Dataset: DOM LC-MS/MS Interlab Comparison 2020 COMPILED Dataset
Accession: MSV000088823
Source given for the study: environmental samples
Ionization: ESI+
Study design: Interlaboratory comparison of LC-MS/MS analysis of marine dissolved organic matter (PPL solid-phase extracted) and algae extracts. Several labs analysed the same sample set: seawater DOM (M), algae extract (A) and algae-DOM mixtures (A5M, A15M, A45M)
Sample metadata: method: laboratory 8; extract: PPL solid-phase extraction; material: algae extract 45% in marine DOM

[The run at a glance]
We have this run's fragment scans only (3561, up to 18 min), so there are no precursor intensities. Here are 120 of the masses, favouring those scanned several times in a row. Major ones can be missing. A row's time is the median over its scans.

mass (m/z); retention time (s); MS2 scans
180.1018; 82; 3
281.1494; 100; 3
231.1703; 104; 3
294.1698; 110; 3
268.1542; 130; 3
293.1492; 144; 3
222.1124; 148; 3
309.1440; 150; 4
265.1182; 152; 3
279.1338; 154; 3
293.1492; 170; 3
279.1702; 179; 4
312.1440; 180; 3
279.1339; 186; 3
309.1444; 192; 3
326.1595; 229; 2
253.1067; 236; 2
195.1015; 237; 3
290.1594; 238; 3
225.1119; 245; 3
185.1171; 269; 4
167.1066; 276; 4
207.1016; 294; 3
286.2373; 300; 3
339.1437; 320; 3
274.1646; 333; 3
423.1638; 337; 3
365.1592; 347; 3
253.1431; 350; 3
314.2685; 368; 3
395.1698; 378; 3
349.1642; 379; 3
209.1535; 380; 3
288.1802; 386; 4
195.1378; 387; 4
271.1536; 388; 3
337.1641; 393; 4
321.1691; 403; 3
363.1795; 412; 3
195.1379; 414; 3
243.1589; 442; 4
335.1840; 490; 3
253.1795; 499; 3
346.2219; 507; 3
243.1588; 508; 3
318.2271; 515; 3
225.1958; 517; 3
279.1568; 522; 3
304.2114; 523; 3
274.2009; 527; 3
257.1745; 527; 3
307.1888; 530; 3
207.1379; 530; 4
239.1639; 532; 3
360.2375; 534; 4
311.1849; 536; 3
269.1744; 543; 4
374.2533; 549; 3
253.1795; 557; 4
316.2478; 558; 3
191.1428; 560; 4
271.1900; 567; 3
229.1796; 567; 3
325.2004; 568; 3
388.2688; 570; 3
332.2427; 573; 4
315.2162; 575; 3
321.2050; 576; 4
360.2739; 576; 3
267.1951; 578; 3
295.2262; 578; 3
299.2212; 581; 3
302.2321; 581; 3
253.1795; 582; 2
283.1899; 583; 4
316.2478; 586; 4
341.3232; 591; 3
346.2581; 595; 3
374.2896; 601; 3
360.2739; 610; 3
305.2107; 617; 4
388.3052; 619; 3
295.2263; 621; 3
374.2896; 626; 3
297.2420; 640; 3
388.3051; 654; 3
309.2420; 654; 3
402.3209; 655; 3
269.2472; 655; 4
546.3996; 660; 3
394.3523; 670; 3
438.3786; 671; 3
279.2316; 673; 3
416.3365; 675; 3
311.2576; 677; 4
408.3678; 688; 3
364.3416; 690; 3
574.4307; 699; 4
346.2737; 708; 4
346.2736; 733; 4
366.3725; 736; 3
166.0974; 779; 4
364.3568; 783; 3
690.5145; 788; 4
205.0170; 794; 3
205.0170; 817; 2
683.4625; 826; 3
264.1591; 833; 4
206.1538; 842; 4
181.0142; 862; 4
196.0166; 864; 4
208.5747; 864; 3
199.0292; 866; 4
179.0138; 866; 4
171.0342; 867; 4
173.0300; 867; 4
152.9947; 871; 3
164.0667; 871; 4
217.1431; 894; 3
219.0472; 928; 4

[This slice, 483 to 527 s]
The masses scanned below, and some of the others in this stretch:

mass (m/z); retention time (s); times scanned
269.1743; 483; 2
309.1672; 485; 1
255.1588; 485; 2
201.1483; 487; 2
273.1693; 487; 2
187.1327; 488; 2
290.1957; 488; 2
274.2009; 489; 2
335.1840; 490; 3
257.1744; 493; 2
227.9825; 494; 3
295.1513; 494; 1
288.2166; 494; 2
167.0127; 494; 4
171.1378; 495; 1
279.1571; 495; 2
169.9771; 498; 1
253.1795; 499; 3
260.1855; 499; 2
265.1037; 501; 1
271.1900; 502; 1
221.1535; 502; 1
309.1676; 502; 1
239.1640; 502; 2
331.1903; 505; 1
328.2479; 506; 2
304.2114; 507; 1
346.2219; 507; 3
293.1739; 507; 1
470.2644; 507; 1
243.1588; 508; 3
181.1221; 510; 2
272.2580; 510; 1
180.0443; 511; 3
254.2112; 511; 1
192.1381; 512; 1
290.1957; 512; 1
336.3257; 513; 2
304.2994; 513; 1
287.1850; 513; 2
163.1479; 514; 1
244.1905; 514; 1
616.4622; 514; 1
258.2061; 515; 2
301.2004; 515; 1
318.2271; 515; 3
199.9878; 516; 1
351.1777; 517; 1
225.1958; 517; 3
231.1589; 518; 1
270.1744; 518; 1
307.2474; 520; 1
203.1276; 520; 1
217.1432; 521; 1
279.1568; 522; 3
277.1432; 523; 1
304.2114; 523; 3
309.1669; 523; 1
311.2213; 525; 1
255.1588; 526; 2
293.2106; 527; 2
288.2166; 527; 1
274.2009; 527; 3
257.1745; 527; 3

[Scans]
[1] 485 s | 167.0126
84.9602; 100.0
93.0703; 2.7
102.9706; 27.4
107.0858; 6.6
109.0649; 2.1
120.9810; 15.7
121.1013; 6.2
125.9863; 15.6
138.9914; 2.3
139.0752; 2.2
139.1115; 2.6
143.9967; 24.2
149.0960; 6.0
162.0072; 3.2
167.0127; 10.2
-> Reads as inorganic or metal-containing ion. (p = 0.80)

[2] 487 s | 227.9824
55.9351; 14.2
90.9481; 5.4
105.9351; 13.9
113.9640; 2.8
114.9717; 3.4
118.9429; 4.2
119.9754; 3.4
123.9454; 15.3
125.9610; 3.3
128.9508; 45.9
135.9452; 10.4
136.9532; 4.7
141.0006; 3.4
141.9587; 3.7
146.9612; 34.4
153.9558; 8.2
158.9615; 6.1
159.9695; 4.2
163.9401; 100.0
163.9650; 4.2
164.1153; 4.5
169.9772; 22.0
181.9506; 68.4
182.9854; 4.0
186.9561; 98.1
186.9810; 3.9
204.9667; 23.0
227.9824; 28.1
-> Reads as inorganic or metal-containing ion. (p = 0.80)

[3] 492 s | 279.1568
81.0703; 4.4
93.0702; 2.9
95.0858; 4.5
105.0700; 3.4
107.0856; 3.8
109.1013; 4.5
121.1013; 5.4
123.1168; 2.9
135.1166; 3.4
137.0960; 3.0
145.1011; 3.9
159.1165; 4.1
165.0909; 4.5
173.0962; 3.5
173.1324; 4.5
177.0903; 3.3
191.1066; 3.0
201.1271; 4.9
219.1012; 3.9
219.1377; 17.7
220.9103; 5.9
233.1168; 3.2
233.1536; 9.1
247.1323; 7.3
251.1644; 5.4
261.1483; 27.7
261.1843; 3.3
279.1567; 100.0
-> Best ion formula, uncertain: C14H24NaO4+. This ion alone may not settle the call. (p = 0.86).
Peaks: m/z 81.0703 C6H9+; m/z 93.0702 C7H9+; m/z 95.0858 C7H11+; m/z 105.0700 C8H9+; m/z 107.0856 C8H11+; m/z 109.1013 C8H13+; m/z 121.1013 C9H13+; m/z 123.1168 C9H15+; m/z 135.1166 C10H15+; m/z 137.0960 C9H13O+; m/z 145.1011 C11H13+; m/z 159.1165 C12H15+; m/z 165.0909 C10H13O2+; m/z 173.0962 C12H13O+; m/z 173.1324 C13H17+; m/z 177.0903 C11H13O2+; m/z 191.1066 C12H15O2+; m/z 201.1271 C14H17O+; m/z 219.1377 C14H19O2+; m/z 279.1567 C14H24NaO4+ precursor

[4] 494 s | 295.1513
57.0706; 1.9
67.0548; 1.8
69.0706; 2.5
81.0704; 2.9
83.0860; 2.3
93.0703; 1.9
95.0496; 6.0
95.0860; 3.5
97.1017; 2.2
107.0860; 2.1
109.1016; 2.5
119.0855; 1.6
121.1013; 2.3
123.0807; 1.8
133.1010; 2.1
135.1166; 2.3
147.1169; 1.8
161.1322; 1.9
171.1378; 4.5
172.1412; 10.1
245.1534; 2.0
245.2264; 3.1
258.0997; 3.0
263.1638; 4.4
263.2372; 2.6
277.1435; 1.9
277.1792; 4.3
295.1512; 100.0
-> C14H24NaO5+; most likely C14H24O5 as [M+Na]+. No structure assigned. This ion alone may not settle the call. (p = 0.93).
Peaks: m/z 57.0706 C4H9+; m/z 67.0548 C5H7+; m/z 69.0706 C5H9+; m/z 81.0704 C6H9+; m/z 83.0860 C6H11+; m/z 93.0703 C7H9+; m/z 95.0496 C6H7O+; m/z 95.0860 C7H11+; m/z 97.1017 C7H13+; m/z 107.0860 C8H11+; m/z 109.1016 C8H13+; m/z 119.0855 C9H11+; m/z 121.1013 C9H13+; m/z 123.0807 C8H11O+; m/z 133.1010 C10H13+; m/z 135.1166 C10H15+; m/z 147.1169 C11H15+; m/z 161.1322 C12H17+; m/z 171.1378 C10H19O2+; m/z 295.1512 C14H24NaO5+ precursor

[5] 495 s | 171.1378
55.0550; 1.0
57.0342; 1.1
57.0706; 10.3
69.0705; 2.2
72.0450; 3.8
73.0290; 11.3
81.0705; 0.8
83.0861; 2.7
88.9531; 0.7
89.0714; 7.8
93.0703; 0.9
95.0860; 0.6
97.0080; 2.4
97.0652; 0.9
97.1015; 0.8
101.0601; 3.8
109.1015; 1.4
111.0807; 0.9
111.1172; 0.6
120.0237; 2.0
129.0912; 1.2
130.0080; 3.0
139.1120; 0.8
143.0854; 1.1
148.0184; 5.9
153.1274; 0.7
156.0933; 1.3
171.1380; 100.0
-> C10H19O2+; most likely C10H18O2 as [M+H]+. No structure assigned. (p = 0.81).
Peaks: m/z 55.0550 C4H7+; m/z 57.0342 C3H5O+; m/z 57.0706 C4H9+; m/z 69.0705 C5H9+; m/z 73.0290 C3H5O2+ (C7H14 lost); m/z 81.0705 C6H9+ (C4H10O2 lost); m/z 83.0861 C6H11+ (C4H8O2 lost); m/z 93.0703 C7H9+; m/z 95.0860 C7H11+ (C3H8O2 lost); m/z 97.0652 C6H9O+ (C4H10O lost); m/z 97.1015 C7H13+ (C3H6O2 lost); m/z 101.0601 C5H9O2+ (C5H10 lost); m/z 109.1015 C8H13+ (C2H6O2 lost); m/z 111.0807 C7H11O+ (C3H8O lost); m/z 111.1172 C8H15+ (C2H4O2 lost); m/z 129.0912 C7H13O2+ (C3H6 lost); m/z 139.1120 C9H15O+ (CH4O lost); m/z 153.1274 C10H17O+ (H2O lost); m/z 171.1380 C10H19O2+ precursor

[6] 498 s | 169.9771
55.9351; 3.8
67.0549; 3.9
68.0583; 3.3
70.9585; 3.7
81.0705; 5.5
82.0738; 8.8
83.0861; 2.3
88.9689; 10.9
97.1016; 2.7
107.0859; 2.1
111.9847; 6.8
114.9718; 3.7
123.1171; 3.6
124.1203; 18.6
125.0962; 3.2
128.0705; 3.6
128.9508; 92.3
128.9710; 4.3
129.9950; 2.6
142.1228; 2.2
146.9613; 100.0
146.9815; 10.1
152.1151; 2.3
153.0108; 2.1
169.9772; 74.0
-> Reads as inorganic or metal-containing ion. (p = 0.80)

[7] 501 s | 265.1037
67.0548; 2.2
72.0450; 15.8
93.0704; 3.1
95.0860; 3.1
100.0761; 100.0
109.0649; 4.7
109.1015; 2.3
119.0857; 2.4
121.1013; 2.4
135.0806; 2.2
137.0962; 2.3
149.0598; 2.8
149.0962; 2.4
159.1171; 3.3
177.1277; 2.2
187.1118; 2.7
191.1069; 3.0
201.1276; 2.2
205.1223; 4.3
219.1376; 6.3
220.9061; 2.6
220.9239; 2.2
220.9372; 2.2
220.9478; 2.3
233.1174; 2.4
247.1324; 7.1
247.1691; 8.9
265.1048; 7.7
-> Best ion formula, uncertain: C12H18NaO5+. This ion alone may not settle the call. Much of the strong signal is not assigned to this ion.

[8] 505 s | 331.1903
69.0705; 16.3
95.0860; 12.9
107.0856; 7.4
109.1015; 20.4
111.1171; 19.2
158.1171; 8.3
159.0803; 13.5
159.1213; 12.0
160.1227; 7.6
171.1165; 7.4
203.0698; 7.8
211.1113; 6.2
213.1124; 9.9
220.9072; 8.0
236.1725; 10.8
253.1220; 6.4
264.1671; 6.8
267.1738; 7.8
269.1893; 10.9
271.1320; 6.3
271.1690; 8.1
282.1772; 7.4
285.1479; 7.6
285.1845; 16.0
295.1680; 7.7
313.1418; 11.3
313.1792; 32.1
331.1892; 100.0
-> Composition C20H27O4+; not identified further. (p = 0.99).
Peaks: m/z 69.0705 C5H9+; m/z 95.0860 C7H11+; m/z 107.0856 C8H11+; m/z 109.1015 C8H13+; m/z 111.1171 C8H15+; m/z 159.0803 C11H11O+; m/z 171.1165 C13H15+; m/z 203.0698 C12H11O3+; m/z 211.1113 C15H15O+; m/z 213.1124 C11H17O4+; m/z 253.1220 C17H17O2+; m/z 267.1738 C19H23O+ (CH2O2 + H2O lost); m/z 271.1690 C18H23O2+ (C2H4O2 lost); m/z 285.1845 C19H25O2+ (CH2O2 lost); m/z 331.1892 C20H27O4+ precursor

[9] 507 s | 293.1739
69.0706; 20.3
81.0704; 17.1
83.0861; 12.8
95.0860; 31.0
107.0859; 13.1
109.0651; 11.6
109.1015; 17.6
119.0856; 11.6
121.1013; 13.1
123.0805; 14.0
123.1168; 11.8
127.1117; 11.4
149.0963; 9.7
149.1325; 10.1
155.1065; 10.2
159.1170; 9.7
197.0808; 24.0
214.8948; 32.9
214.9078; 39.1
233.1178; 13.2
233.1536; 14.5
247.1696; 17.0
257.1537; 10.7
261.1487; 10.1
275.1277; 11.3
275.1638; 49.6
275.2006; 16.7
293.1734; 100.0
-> Best ion formula, uncertain: C17H25O4+. (p = 0.88).
Peaks: m/z 69.0706 C5H9+; m/z 81.0704 C6H9+; m/z 83.0861 C6H11+; m/z 95.0860 C7H11+; m/z 107.0859 C8H11+; m/z 109.0651 C7H9O+; m/z 109.1015 C8H13+; m/z 119.0856 C9H11+; m/z 121.1013 C9H13+; m/z 123.0805 C8H11O+; m/z 123.1168 C9H15+; m/z 127.1117 C8H15O+; m/z 149.0963 C10H13O+; m/z 149.1325 C11H17+; m/z 155.1065 C9H15O2+; m/z 159.1170 C12H15+; m/z 197.0808 C10H13O4+ (C7H12 lost); m/z 233.1178 C14H17O3+ (C3H8O lost); m/z 233.1536 C15H21O2+ (C2H4O2 lost); m/z 247.1696 C16H23O2+ (CH2O2 lost); m/z 257.1537 C17H21O2+ (2 H2O lost); m/z 261.1487 C16H21O3+ (CH4O lost); m/z 275.1638 C17H23O3+ (H2O lost); m/z 293.1734 C17H25O4+ precursor

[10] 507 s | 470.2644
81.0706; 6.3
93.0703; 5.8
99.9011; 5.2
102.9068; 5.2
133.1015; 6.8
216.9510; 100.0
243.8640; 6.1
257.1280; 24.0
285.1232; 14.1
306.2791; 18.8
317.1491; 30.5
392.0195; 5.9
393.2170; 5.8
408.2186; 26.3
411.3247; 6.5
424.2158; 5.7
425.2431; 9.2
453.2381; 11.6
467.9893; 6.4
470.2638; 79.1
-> Composition C26H36N3O5+; not identified further. This scan alone may not settle the call.

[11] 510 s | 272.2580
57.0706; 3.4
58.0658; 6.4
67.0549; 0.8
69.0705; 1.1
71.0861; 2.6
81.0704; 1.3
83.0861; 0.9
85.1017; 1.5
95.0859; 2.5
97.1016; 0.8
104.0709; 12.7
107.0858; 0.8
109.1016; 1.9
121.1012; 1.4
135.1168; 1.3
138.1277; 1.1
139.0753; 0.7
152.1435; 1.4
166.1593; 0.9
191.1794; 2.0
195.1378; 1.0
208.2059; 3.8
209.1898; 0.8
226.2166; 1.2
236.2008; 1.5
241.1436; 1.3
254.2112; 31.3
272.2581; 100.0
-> Composition C16H34NO2+; not identified further.

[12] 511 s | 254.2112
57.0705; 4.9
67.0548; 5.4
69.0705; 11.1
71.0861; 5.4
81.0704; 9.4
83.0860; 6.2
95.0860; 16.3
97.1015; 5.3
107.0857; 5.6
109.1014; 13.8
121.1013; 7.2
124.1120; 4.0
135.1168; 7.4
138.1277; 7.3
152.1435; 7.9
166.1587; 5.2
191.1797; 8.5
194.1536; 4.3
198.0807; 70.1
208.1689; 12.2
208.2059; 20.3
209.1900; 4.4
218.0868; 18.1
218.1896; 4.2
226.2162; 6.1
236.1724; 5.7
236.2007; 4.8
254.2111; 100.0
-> Composition C15H28NO2+; not identified further. (p = 0.98).
Peaks: m/z 57.0705 C4H9+; m/z 67.0548 C5H7+; m/z 69.0705 C5H9+; m/z 71.0861 C5H11+; m/z 81.0704 C6H9+; m/z 83.0860 C6H11+; m/z 95.0860 C7H11+; m/z 97.1015 C7H13+; m/z 107.0857 C8H11+; m/z 109.1014 C8H13+; m/z 121.1013 C9H13+; m/z 124.1120 C8H14N+; m/z 135.1168 C10H15+; m/z 138.1277 C9H16N+; m/z 152.1435 C10H18N+; m/z 166.1587 C11H20N+ (C4H8O2 lost); m/z 191.1797 C14H23+ (CH5NO2 lost); m/z 194.1536 C12H20NO+ (C3H8O lost); m/z 208.1689 C13H22NO+ (C2H6O lost); m/z 208.2059 C14H26N+ (CH2O2 lost); m/z 209.1900 C14H25O+ (CH3NO lost); m/z 226.2162 C14H28NO+ (CO lost); m/z 236.2007 C15H26NO+ (H2O lost); m/z 254.2111 C15H28NO2+ precursor

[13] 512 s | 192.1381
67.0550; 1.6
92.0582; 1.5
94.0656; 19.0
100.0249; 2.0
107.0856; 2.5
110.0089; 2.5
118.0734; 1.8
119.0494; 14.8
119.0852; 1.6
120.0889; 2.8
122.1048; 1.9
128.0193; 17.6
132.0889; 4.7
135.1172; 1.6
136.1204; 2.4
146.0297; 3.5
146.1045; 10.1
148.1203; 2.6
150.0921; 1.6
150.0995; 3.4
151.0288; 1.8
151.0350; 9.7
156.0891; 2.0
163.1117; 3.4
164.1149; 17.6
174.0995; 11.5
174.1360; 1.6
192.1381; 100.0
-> C12H18NO+; most likely C12H17NO as [M+H]+. No structure assigned.

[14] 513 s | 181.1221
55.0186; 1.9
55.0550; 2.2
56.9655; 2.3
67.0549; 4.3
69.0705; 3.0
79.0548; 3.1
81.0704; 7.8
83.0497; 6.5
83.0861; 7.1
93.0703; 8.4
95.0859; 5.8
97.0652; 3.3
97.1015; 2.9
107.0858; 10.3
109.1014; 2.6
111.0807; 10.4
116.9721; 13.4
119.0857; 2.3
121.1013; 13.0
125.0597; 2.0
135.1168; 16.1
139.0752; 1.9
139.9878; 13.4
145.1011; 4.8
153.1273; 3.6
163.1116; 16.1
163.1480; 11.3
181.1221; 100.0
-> C11H17O2+; most likely C11H16O2 as [M+H]+. No structure assigned. (p = 0.74).
Peaks: m/z 55.0186 C3H3O+; m/z 55.0550 C4H7+; m/z 67.0549 C5H7+; m/z 69.0705 C5H9+; m/z 79.0548 C6H7+; m/z 81.0704 C6H9+; m/z 83.0497 C5H7O+ (C6H10O lost); m/z 83.0861 C6H11+ (C5H6O2 lost); m/z 93.0703 C7H9+ (C4H8O2 lost); m/z 95.0859 C7H11+ (C4H6O2 lost); m/z 97.0652 C6H9O+ (C5H8O lost); m/z 97.1015 C7H13+ (C4H4O2 lost); m/z 107.0858 C8H11+ (C3H6O2 lost); m/z 109.1014 C8H13+ (C3H4O2 lost); m/z 111.0807 C7H11O+ (C4H6O lost); m/z 119.0857 C9H11+ (C2H6O2 lost); m/z 121.1013 C9H13+ (C2H4O2 lost); m/z 125.0597 C7H9O2+ (C4H8 lost); m/z 135.1168 C10H15+ (CH2O2 lost); m/z 139.0752 C8H11O2+ (C3H6 lost); m/z 145.1011 C11H13+ (2 H2O lost); m/z 153.1273 C10H17O+ (CO lost); m/z 163.1116 C11H15O+ (H2O lost); m/z 181.1221 C11H17O2+ precursor
Structure candidates for C11H16O2 [M+H]+, most likely first: Dihydroactinidiolide, CC1(C)CCCC2(C)OC(=O)C=C12 (19%); other (81%)

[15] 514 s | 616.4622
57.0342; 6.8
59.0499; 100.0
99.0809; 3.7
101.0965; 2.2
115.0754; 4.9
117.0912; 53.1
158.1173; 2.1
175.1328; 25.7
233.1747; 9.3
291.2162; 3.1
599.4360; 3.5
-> [M+NH4]+ of C30H62O11, probably PPG (10), CC(O)COC(C)COC(C)COC(C)COC(C)COC(C)COC(C)COC(C)COC(C)COC(C)CO. (p = 0.81). Likely class: Organooxygen compounds.
Peaks: m/z 57.0342 C3H5O+; m/z 59.0499 C3H7O+; m/z 115.0754 C6H11O2+; m/z 117.0912 C6H13O2+; m/z 175.1328 C9H19O3+; m/z 233.1747 C12H25O4+
Structure candidates for C30H62O11 [M+NH4]+, most likely first: PPG (10), CC(O)COC(C)COC(C)COC(C)COC(C)COC(C)COC(C)COC(C)COC(C)COC(C)CO (81%); CC(O)COC(C)COC(C)COC(C)COC(C)COCC(C)OCC(C)OCC(C)OCC(C)OCC(C)O (6%); other (13%)

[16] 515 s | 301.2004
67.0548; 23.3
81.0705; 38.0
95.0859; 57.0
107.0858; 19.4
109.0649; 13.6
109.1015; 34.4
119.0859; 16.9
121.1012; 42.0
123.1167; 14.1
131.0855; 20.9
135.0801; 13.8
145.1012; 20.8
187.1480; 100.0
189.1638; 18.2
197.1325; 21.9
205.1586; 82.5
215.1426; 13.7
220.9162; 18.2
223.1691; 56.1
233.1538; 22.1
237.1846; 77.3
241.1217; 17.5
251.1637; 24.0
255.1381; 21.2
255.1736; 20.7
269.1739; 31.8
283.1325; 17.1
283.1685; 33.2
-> C16H29O5+; most likely C16H28O5 as [M+H]+. No structure assigned. (p = 0.83).
Peaks: m/z 67.0548 C5H7+; m/z 81.0705 C6H9+; m/z 95.0859 C7H11+; m/z 107.0858 C8H11+; m/z 109.0649 C7H9O+; m/z 109.1015 C8H13+; m/z 119.0859 C9H11+; m/z 121.1012 C9H13+; m/z 123.1167 C9H15+; m/z 131.0855 C10H11+; m/z 135.0801 C9H11O+; m/z 145.1012 C11H13+; m/z 187.1480 C14H19+; m/z 189.1638 C14H21+; m/z 197.1325 C15H17+; m/z 205.1586 C14H21O+; m/z 215.1426 C15H19O+; m/z 223.1691 C14H23O2+ (C2H6O3 lost); m/z 233.1538 C15H21O2+; m/z 237.1846 C15H25O2+ (CH2O2 + H2O lost); m/z 251.1637 C15H23O3+

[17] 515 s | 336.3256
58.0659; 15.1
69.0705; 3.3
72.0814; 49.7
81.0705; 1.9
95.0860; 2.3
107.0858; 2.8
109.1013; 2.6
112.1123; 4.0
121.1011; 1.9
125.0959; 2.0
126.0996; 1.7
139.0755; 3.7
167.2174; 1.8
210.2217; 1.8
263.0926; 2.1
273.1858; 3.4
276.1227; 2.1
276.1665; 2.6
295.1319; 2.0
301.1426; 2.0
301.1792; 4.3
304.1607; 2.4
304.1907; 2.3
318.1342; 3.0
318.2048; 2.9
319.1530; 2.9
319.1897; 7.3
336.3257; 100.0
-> Best ion formula, uncertain: C22H42NO+. This scan alone may not settle the call. (p = 0.87).
Peaks: m/z 58.0659 C3H8N+; m/z 69.0705 C5H9+; m/z 72.0814 C4H10N+; m/z 95.0860 C7H11+; m/z 107.0858 C8H11+; m/z 109.1013 C8H13+; m/z 112.1123 C7H14N+; m/z 125.0959 C8H13O+; m/z 336.3257 C22H42NO+ precursor

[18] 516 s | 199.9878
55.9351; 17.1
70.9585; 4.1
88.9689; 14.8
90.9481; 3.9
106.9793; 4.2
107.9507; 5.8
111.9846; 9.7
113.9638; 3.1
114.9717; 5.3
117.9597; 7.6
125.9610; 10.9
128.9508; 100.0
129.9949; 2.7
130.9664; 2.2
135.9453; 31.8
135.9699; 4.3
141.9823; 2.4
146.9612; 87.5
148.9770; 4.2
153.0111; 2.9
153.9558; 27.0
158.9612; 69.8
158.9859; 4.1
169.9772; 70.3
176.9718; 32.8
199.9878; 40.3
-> Reads as inorganic or metal-containing ion. (p = 0.80)

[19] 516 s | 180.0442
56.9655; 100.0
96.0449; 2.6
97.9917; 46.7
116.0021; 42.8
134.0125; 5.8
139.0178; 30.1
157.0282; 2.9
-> Reads as calcium adduct ion (CaC6H10N3O+). (p = 0.90)

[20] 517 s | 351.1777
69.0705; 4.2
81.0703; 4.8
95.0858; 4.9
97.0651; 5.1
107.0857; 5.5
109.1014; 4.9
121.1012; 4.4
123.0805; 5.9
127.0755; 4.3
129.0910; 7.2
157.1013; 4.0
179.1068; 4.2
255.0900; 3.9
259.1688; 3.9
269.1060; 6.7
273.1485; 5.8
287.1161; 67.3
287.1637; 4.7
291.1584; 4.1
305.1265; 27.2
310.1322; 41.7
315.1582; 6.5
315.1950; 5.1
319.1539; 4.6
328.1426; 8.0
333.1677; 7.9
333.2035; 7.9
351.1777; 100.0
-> Best ion formula, uncertain: C17H28NaO6+. This ion alone may not settle the call.

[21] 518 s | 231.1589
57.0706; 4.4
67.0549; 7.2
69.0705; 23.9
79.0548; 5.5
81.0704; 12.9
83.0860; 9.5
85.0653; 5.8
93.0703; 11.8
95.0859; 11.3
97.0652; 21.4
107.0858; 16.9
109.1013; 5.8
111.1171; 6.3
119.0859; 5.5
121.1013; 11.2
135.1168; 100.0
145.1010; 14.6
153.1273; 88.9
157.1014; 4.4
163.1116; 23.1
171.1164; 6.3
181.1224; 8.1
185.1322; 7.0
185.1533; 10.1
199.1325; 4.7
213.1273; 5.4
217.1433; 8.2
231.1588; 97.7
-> [M+H]+ of C12H22O4; a weak lead is 11-methoxy-11-oxoundecanoic acid, COC(=O)CCCCCCCCCC(=O)O or something close to it. (p = 0.51).
Peaks: m/z 57.0706 C4H9+; m/z 67.0549 C5H7+; m/z 69.0705 C5H9+; m/z 79.0548 C6H7+; m/z 81.0704 C6H9+; m/z 83.0860 C6H11+; m/z 85.0653 C5H9O+; m/z 93.0703 C7H9+; m/z 95.0859 C7H11+; m/z 97.0652 C6H9O+; m/z 107.0858 C8H11+; m/z 109.1013 C8H13+; m/z 111.1171 C8H15+; m/z 119.0859 C9H11+; m/z 121.1013 C9H13+; m/z 135.1168 C10H15+; m/z 145.1010 C11H13+; m/z 153.1273 C10H17O+ (C2H6O3 lost); m/z 163.1116 C11H15O+; m/z 181.1224 C11H17O2+; m/z 185.1533 C11H21O2+ (CH2O2 lost); m/z 199.1325 C11H19O3+ (CH4O lost); m/z 217.1433 C11H21O4+ (CH2 lost); m/z 231.1588 C12H23O4+ precursor
Structure candidates for C12H22O4 [M+H]+, most likely first: 11-methoxy-11-oxoundecanoic acid, COC(=O)CCCCCCCCCC(=O)O (11%); Dodecanedioic acid, O=C(O)CCCCCCCCCCC(=O)O (11%); other (78%)

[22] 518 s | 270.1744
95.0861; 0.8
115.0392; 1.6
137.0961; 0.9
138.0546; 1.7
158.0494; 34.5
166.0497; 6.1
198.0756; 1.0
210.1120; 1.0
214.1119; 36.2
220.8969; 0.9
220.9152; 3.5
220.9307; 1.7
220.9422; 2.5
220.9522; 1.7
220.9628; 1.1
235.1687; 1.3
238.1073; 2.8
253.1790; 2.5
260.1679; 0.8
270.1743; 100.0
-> C12H24N5S+; most likely C12H23N5S as [M+H]+. No structure assigned. This scan alone may not settle the call. (p = 0.76).
Peaks: m/z 214.1119 C8H16N5S+ (C4H8 lost); m/z 270.1743 C12H24N5S+ precursor
Structure candidates for C12H23N5S [M+H]+, most likely first: CSc1nc(NCC(C)C)nc(NCC(C)C)n1 (5%); CSc1nc(NC(C)(C)C)nc(NC(C)(C)C)n1 (5%); other (90%)

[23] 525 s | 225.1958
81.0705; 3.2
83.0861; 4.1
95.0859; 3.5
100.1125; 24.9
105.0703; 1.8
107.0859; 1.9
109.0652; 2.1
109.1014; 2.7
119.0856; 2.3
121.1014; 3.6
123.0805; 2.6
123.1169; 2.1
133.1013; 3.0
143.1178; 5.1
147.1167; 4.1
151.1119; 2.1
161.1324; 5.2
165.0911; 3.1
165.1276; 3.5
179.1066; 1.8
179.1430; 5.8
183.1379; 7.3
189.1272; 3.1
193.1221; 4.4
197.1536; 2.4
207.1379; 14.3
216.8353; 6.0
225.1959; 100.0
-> [M+H]+ of C13H24N2O; best candidate, uncertain: Dicyclohexylurea, O=C(NC1CCCCC1)NC1CCCCC1. (p = 0.68).
Peaks: m/z 81.0705 C6H9+; m/z 83.0861 C6H11+; m/z 95.0859 C7H11+; m/z 100.1125 C6H14N+; m/z 105.0703 C8H9+; m/z 107.0859 C8H11+; m/z 109.0652 C7H9O+; m/z 109.1014 C8H13+; m/z 119.0856 C9H11+; m/z 121.1014 C9H13+; m/z 123.0805 C8H11O+; m/z 123.1169 C9H15+; m/z 133.1013 C10H13+; m/z 143.1178 C7H15N2O+ (C6H10 lost); m/z 147.1167 C11H15+; m/z 151.1119 C10H15O+ (C3H10N2 lost); m/z 161.1324 C12H17+; m/z 165.1276 C11H17O+ (C2H8N2 lost); m/z 179.1430 C12H19O+ (CH6N2 lost); m/z 225.1959 C13H25N2O+ precursor
Structure candidates for C13H24N2O [M+H]+, most likely first: Dicyclohexylurea, O=C(NC1CCCCC1)NC1CCCCC1 (68%); other (32%)

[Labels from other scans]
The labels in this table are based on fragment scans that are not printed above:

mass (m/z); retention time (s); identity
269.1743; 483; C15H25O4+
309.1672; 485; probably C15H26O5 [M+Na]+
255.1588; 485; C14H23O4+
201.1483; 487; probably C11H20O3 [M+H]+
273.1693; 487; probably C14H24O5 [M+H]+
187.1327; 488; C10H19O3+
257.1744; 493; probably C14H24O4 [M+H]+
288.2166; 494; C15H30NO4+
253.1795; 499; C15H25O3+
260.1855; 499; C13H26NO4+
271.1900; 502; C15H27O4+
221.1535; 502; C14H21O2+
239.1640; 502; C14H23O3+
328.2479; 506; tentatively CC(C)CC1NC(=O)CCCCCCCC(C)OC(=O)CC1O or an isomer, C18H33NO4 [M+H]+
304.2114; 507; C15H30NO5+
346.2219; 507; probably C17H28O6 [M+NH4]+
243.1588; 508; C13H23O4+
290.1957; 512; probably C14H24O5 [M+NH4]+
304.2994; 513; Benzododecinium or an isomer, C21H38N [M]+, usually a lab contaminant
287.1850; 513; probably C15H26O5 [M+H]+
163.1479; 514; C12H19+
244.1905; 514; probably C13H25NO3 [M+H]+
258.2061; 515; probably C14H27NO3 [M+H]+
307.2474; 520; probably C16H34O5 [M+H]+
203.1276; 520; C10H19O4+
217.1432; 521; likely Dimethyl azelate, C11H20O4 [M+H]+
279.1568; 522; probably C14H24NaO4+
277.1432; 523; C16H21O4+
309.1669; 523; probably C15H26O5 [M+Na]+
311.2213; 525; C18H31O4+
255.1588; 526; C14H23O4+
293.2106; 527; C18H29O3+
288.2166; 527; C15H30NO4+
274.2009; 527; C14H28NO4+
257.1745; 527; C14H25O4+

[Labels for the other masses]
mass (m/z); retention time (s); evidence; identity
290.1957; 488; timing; probably [M+NH4]+ of the molecule that gives 273.1693 (C14H24O5)
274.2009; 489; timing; probably [M+NH4]+ of the molecule that gives 257.1744 (C14H24O4)
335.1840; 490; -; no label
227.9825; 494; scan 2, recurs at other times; probably an inorganic or metal-containing ion (perhaps background, or a peak's tail)
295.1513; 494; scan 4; probably C14H24O5 [M+Na]+
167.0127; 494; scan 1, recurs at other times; probably an inorganic or metal-containing ion (perhaps background, or a peak's tail)
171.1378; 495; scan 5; probably C10H18O2 [M+H]+
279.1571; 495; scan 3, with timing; probably [M+Na]+ of the molecule that gives 257.1744 (C14H24O4)
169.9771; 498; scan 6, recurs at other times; probably an inorganic or metal-containing ion (perhaps background, or a peak's tail)
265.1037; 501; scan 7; tentatively C12H18NaO5+ (the spectrum may be mixed)
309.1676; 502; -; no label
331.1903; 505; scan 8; C20H27O4+
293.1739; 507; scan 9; tentatively C17H25O4+
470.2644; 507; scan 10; probably C26H36N3O5+
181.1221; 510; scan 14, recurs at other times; probably C11H16O2 [M+H]+ (perhaps background, or a peak's tail)
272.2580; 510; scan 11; probably C16H34NO2+
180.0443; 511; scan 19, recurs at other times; probably a calcium adduct ion (perhaps background, or a peak's tail)
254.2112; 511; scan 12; C15H28NO2+
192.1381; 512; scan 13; probably C12H17NO [M+H]+
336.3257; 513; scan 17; tentatively C22H42NO+
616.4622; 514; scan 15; likely PPG (10), C30H62O11 [M+NH4]+, usually a lab contaminant
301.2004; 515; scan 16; probably C16H28O5 [M+H]+
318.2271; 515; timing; probably [M+NH4]+ of the molecule that gives 301.2004 (C16H28O5)
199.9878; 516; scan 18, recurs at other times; probably an inorganic or metal-containing ion (perhaps background, or a peak's tail)
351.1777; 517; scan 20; tentatively C17H28NaO6+
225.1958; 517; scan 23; tentatively Dicyclohexylurea, C13H24N2O [M+H]+, usually a lab contaminant
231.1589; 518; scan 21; tentatively 11-methoxy-11-oxoundecanoic acid or an isomer, C12H22O4 [M+H]+
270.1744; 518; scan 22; probably C12H23N5S [M+H]+
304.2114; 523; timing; probably [M+NH4]+ of the molecule that gives 309.1669 (C15H26O5)

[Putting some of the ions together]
- At 487 s, 2 masses probably come from one molecule, C14H24O5: 273.1693 [M+H]+ and 290.1957 [M+NH4]+.
- At 493 s, 3 masses probably come from one molecule, C14H24O4: 257.1744 [M+H]+, 279.1571 [M+Na]+ and 274.2009 [M+NH4]+.
- At 515 s, 2 masses probably come from one molecule, C16H28O5: 301.2004 [M+H]+ and 318.2271 [M+NH4]+.
- At 523 s, 2 masses probably come from one molecule, C15H26O5: 309.1669 [M+Na]+ and 304.2114 [M+NH4]+.